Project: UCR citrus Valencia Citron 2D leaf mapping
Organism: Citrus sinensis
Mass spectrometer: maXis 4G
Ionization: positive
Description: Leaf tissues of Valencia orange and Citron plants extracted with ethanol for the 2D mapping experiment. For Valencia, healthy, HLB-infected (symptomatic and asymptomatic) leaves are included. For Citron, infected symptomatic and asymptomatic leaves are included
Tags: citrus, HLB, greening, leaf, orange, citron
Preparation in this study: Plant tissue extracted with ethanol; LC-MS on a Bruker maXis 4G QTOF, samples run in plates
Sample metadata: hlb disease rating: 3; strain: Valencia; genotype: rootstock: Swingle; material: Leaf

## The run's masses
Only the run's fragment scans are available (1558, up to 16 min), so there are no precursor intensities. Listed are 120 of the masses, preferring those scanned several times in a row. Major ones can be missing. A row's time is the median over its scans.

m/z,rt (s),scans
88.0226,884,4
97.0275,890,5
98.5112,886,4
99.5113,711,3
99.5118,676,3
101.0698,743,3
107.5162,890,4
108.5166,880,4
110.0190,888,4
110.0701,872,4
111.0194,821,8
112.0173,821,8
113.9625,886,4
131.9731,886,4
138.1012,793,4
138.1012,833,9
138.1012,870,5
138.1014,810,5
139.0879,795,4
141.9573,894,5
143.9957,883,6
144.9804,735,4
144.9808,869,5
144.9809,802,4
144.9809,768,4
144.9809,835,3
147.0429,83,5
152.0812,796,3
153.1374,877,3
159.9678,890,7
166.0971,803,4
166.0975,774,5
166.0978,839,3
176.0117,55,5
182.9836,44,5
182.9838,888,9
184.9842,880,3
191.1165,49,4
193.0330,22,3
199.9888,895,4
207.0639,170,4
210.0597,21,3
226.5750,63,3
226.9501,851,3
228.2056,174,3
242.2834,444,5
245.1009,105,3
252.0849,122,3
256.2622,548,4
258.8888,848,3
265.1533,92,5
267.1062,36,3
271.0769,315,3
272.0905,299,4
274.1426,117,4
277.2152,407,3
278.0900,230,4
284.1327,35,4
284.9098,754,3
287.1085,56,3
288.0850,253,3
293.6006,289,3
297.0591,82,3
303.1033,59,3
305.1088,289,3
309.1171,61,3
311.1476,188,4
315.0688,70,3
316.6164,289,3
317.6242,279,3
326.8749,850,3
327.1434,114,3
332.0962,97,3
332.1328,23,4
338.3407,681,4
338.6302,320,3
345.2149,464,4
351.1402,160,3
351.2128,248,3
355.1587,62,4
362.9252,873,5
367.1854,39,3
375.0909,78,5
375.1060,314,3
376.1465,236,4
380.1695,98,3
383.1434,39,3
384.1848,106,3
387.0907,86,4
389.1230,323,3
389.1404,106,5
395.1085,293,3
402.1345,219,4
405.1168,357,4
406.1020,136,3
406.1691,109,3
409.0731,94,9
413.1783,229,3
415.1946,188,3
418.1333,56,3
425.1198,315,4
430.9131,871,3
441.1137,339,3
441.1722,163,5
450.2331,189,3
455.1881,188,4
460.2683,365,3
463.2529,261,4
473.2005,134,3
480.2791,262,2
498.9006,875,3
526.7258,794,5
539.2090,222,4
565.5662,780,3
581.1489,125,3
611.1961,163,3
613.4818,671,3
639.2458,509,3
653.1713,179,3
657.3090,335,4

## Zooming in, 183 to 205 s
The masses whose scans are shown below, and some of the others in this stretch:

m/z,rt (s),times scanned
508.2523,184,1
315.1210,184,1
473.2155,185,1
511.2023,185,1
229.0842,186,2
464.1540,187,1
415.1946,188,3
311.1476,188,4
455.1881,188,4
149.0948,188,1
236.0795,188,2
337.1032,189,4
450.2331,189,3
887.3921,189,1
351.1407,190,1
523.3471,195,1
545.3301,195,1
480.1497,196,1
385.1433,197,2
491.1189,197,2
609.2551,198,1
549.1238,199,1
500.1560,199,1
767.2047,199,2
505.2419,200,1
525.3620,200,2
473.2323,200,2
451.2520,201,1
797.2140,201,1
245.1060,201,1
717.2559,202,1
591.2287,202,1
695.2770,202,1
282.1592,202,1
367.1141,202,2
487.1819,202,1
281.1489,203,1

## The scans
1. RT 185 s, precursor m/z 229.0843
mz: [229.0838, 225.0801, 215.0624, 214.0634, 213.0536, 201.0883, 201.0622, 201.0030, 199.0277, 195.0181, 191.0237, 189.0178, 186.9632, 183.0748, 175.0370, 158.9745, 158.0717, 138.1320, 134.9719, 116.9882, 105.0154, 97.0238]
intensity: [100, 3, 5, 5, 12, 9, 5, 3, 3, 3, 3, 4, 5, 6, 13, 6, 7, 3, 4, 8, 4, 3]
The ion is C14H13O3+. This scan alone may not settle the call.

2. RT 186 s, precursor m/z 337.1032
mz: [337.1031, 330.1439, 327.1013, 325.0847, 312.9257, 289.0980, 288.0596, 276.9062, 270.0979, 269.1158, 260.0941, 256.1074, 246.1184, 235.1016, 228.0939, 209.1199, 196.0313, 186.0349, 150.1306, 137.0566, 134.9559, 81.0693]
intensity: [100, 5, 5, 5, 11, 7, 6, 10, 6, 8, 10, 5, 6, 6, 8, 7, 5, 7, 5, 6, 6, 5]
Ion formula probably C18H18NaO5+. This ion alone may not settle the call.

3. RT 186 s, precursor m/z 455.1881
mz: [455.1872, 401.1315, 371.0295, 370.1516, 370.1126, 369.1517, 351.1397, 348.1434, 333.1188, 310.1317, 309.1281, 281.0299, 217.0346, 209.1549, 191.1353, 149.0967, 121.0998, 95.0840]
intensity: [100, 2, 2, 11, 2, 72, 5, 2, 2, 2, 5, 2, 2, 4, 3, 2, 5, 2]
Ion formula probably C20H32NaO10+. Estimated probability 0.69.
Assigned peaks:
- 209.1549 C13H21O2+
- 309.1281 C14H22NaO6+ loss of C6H10O4
- 351.1397 C16H24NaO7+ loss of C4H8O3
- 455.1872 C20H32NaO10+ precursor

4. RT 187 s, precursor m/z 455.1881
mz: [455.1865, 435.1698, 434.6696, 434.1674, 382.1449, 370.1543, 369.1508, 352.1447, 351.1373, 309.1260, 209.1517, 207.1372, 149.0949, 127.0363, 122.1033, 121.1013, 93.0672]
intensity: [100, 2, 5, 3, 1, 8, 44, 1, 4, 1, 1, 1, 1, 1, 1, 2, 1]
Likely formula C20H32O10 ([M+Na]+, ion C20H32NaO10+). This scan alone may not settle the call. Estimated probability 0.79.
Assigned peaks:
- 121.1013 C9H13+
- 455.1865 C20H32NaO10+ precursor

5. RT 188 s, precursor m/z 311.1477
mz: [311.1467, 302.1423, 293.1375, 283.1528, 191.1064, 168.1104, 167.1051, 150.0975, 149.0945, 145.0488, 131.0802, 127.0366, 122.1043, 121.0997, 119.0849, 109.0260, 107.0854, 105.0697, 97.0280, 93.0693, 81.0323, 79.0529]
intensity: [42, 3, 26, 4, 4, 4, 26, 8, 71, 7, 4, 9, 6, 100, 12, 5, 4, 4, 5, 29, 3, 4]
The ion is C16H23O6+. Estimated probability 1.00.
Assigned peaks:
- 79.0529 C6H7+
- 93.0693 C7H9+
- 97.0280 C5H5O2+
- 119.0849 C9H11+ loss of C7H12O6
- 121.0997 C9H13+ loss of C7H10O6
- 145.0488 C6H9O4+ loss of C10H14O2
- 149.0945 C10H13O+ loss of C6H10O5
- 167.1051 C10H15O2+ loss of C6H8O4
- 191.1064 C12H15O2+ loss of C4H8O4
- 283.1528 C15H23O5+ loss of CO
- 293.1375 C16H21O5+ loss of H2O
- 311.1467 C16H23O6+ precursor

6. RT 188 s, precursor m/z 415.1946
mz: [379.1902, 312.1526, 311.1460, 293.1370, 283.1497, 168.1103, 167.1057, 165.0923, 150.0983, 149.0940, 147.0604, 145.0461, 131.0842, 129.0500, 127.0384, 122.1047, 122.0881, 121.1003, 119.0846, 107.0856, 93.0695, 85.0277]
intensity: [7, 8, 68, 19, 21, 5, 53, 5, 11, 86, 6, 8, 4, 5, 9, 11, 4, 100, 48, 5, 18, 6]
The ion is C20H31O9+. Estimated probability 0.99.
Assigned peaks:
- 85.0277 C4H5O2+
- 93.0695 C7H9+
- 107.0856 C8H11+
- 119.0846 C9H11+
- 121.1003 C9H13+
- 127.0384 C6H7O3+
- 131.0842 C10H11+
- 165.0923 C10H13O2+
- 167.1057 C10H15O2+
- 293.1370 C16H21O5+ loss of C4H10O4
- 311.1460 C16H23O6+ loss of C4H8O3

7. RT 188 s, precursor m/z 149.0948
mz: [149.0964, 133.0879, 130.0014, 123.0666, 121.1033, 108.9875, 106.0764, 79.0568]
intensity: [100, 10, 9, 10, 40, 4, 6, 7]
Ion formula probably C10H13O+. May be an in-source fragment.

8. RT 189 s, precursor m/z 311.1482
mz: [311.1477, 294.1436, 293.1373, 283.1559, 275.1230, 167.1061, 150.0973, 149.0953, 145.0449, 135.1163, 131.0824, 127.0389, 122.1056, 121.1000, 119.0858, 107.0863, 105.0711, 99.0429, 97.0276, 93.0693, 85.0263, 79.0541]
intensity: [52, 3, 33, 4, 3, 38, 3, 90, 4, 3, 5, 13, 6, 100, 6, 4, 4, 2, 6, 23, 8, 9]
The ion is C16H23O6+. Estimated probability 1.00.
Assigned peaks:
- 79.0541 C6H7+
- 93.0693 C7H9+
- 97.0276 C5H5O2+
- 119.0858 C9H11+ loss of C7H12O6
- 121.1000 C9H13+ loss of C7H10O6
- 127.0389 C6H7O3+ loss of C10H16O3
- 149.0953 C10H13O+ loss of C6H10O5
- 167.1061 C10H15O2+ loss of C6H8O4
- 283.1559 C15H23O5+ loss of CO
- 293.1373 C16H21O5+ loss of H2O
- 311.1477 C16H23O6+ precursor

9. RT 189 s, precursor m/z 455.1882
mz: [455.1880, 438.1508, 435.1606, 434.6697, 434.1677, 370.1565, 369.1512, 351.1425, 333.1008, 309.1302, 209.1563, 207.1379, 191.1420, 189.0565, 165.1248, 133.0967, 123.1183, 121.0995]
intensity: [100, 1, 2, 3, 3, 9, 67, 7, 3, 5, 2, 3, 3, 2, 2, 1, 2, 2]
Ion formula probably C20H32NaO10+. Estimated probability 0.69.
Assigned peaks:
- 207.1379 C13H19O2+
- 309.1302 C14H22NaO6+ loss of C6H10O4
- 455.1880 C20H32NaO10+ precursor

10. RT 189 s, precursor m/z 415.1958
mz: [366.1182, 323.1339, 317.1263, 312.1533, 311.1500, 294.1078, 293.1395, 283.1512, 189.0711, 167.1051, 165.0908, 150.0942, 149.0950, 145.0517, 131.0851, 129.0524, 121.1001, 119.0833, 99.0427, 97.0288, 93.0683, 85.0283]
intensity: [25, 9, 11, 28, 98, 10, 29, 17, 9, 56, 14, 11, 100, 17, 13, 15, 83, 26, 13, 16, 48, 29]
The ion is C20H31O9+. Estimated probability 0.99.
Assigned peaks:
- 85.0283 C4H5O2+
- 97.0288 C5H5O2+
- 99.0427 C5H7O2+
- 121.1001 C9H13+
- 131.0851 C10H11+
- 149.0950 C10H13O+
- 165.0908 C10H13O2+
- 167.1051 C10H15O2+
- 189.0711 C15H9+
- 283.1512 C15H23O5+ loss of C5H8O4
- 293.1395 C16H21O5+ loss of C4H10O4
- 311.1500 C16H23O6+ loss of C4H8O3
- 323.1339 C13H23O9+ loss of C7H8

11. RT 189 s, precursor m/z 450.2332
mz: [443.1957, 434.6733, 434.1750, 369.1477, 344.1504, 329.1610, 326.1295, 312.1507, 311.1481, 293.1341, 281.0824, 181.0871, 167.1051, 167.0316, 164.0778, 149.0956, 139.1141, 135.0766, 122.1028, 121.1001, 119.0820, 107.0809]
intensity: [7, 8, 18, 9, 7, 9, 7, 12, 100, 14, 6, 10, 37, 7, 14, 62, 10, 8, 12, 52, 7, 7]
Appears at about the same time as scan 4, and together they fit one molecule, C20H32O10, as [M+Na]+ there and [M+NH4]+ here. So this ion is probably C20H36NO10+.

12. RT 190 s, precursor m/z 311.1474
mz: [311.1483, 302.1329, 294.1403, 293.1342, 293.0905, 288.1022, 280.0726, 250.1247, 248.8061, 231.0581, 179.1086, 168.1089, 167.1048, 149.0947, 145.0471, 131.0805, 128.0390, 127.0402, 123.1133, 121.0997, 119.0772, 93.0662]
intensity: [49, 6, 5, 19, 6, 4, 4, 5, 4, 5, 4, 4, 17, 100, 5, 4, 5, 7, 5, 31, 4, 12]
Likely formula C16H22O6 ([M+H]+, ion C16H23O6+). This scan alone may not settle the call. Estimated probability 0.76.
Assigned peaks:
- 121.0997 C9H13+ loss of C7H10O6
- 127.0402 C6H7O3+ loss of C10H16O3
- 149.0947 C10H13O+ loss of C6H10O5
- 311.1483 C16H23O6+ precursor

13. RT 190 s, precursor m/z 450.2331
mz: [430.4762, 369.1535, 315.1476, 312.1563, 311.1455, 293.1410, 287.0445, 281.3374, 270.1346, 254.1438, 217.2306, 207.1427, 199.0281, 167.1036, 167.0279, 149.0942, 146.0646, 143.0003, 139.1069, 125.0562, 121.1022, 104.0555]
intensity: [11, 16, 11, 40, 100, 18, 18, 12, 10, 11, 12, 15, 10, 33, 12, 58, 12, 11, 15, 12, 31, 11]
Comes out with scan 4, and together they fit one molecule, C20H32O10, as [M+Na]+ there and [M+NH4]+ here. That would make the ion C20H36NO10+.

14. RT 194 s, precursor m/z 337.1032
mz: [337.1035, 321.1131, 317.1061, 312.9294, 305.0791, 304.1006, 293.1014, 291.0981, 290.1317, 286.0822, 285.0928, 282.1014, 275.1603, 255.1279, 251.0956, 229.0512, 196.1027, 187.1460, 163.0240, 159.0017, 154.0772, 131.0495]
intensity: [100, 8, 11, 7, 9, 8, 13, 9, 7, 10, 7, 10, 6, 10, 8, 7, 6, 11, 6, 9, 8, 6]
Ion formula probably C18H18NaO5+. This ion alone may not settle the call.

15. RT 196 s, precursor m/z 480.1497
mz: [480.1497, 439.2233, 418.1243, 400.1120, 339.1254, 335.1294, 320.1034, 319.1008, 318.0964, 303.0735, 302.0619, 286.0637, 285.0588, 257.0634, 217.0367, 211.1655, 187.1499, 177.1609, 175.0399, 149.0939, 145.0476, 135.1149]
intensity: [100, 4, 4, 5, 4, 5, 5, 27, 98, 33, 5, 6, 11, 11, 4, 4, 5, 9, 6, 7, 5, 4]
The ion is C22H26NO11+. Estimated probability 0.98.
Assigned peaks:
- 175.0399 C10H7O3+
- 257.0634 C11H13O7+
- 285.0588 C12H13O8+ loss of C10H13NO3
- 318.0964 C16H16NO6+ loss of C6H10O5
- 335.1294 C21H19O4+
- 480.1497 C22H26NO11+ precursor

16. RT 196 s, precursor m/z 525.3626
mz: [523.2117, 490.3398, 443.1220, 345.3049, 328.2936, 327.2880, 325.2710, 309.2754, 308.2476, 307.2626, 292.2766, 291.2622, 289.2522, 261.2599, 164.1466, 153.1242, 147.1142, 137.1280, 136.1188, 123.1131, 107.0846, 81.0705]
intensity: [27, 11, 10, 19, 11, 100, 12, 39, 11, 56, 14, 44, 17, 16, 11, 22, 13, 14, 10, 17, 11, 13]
Fragments with one fitting formula: 81.0705 C6H9+.

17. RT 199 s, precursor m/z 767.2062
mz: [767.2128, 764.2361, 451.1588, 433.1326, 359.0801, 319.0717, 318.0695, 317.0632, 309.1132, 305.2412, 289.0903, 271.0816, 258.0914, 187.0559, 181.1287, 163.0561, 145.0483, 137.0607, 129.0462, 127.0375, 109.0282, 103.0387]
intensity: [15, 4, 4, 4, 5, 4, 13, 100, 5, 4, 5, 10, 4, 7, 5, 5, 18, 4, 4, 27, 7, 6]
Likely formula C34H38O20 ([M+H]+, ion C34H39O20+). Estimated probability 0.83.
Ranked candidates for C34H38O20 [M+H]+:
- COc1cc(-c2oc3cc(O)cc(O)c3c(=O)c2OC2OC(COC(=O)CC(C)(O)CC(=O)O)C(O)C(O)C2OC2OC(C)C(=O)C(O)C2O)ccc1O (in silico), p=0.11
- not listed, p=0.89
Assigned peaks:
- 103.0387 C4H7O3+
- 109.0282 C6H5O2+
- 127.0375 C6H7O3+
- 137.0607 C8H9O2+
- 145.0483 C6H9O4+
- 271.0816 C12H15O7+
- 289.0903 C12H17O8+
- 309.1132 C19H17O4+
- 317.0632 C16H13O7+
- 359.0801 C11H19O13+
- 433.1326 C18H25O12+
- 451.1588 C22H27O10+

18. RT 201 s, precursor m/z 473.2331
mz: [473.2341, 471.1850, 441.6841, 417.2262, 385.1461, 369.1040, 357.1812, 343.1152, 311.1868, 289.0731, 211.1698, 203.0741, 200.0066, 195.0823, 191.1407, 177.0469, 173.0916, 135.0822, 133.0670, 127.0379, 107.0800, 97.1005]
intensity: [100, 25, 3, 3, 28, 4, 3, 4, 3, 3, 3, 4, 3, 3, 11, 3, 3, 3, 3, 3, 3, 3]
Ion formula probably C21H38NaO10+. This ion alone may not settle the call.

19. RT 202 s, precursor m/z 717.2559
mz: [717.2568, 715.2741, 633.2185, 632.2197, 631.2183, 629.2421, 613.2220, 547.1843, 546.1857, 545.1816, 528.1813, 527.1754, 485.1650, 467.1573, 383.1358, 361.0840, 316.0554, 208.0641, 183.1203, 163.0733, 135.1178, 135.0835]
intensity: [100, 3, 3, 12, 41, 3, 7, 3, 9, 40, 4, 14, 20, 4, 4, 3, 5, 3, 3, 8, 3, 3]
Fragments with one fitting formula: 135.1178 C10H15+.

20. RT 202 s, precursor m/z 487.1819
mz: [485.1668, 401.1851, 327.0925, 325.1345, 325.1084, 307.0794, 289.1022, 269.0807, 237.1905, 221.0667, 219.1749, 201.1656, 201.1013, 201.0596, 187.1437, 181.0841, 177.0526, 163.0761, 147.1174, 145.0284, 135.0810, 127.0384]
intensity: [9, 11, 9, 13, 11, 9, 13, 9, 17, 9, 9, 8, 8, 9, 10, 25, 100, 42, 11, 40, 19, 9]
Mass differences fit C12H20O10 to 163.0761. Fragments with one fitting formula: 147.1174 C11H15+.

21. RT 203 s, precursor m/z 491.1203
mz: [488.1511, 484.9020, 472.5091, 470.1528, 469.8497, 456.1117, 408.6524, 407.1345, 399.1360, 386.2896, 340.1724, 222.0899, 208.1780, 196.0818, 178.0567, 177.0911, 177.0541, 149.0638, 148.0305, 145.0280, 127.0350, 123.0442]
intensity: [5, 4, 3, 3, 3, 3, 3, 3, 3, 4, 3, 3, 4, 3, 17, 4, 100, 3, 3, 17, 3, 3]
The ion is C23H23O12+. This scan alone may not settle the call. Estimated probability 0.93.
Assigned peaks:
- 145.0280 C9H5O2+
- 177.0541 C10H9O3+
- 177.0911 C11H13O2+

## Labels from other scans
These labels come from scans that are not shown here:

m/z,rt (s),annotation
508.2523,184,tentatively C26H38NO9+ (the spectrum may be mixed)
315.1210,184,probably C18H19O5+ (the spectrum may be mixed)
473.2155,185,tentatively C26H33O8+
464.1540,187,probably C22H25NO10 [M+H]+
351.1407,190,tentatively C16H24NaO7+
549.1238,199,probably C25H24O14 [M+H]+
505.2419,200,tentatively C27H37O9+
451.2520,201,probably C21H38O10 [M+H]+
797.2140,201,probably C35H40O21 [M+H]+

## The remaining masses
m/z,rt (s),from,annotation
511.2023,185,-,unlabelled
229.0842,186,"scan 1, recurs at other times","probably C14H13O3+ (perhaps background, or a peak's tail)"
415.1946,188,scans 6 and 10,C20H31O9+
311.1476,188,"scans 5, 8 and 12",probably C16H22O6 [M+H]+
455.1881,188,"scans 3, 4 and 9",probably C20H32O10 [M+Na]+
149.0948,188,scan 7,tentatively C10H13O+
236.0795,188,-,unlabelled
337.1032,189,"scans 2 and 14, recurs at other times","tentatively C18H18NaO5+ (perhaps background, or a peak's tail)"
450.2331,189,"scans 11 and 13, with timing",probably [M+NH4]+ of the molecule that gives 455.1881 (C20H32O10)
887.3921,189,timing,probably [2M+Na]+ of the molecule that gives 455.1881 (C20H32O10)
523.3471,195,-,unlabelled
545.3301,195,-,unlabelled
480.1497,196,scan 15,C22H26NO11+
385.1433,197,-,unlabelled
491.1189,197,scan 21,probably C23H23O12+
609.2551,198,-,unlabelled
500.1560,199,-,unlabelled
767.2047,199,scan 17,probably C34H38O20 [M+H]+
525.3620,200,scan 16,unlabelled
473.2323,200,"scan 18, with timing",probably [M+Na]+ of the molecule that gives 451.2520 (C21H38O10)
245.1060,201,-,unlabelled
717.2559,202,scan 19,unlabelled
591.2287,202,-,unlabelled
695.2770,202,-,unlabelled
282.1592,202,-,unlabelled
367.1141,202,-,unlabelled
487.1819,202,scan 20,unlabelled
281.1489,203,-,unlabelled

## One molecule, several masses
- At 188 s, 3 masses probably come from one molecule, C20H32O10: 455.1881 [M+Na]+, 450.2331 [M+NH4]+ and 887.3921 [2M+Na]+.
- At 201 s, 2 masses probably come from one molecule, C21H38O10: 451.2520 [M+H]+ and 473.2323 [M+Na]+.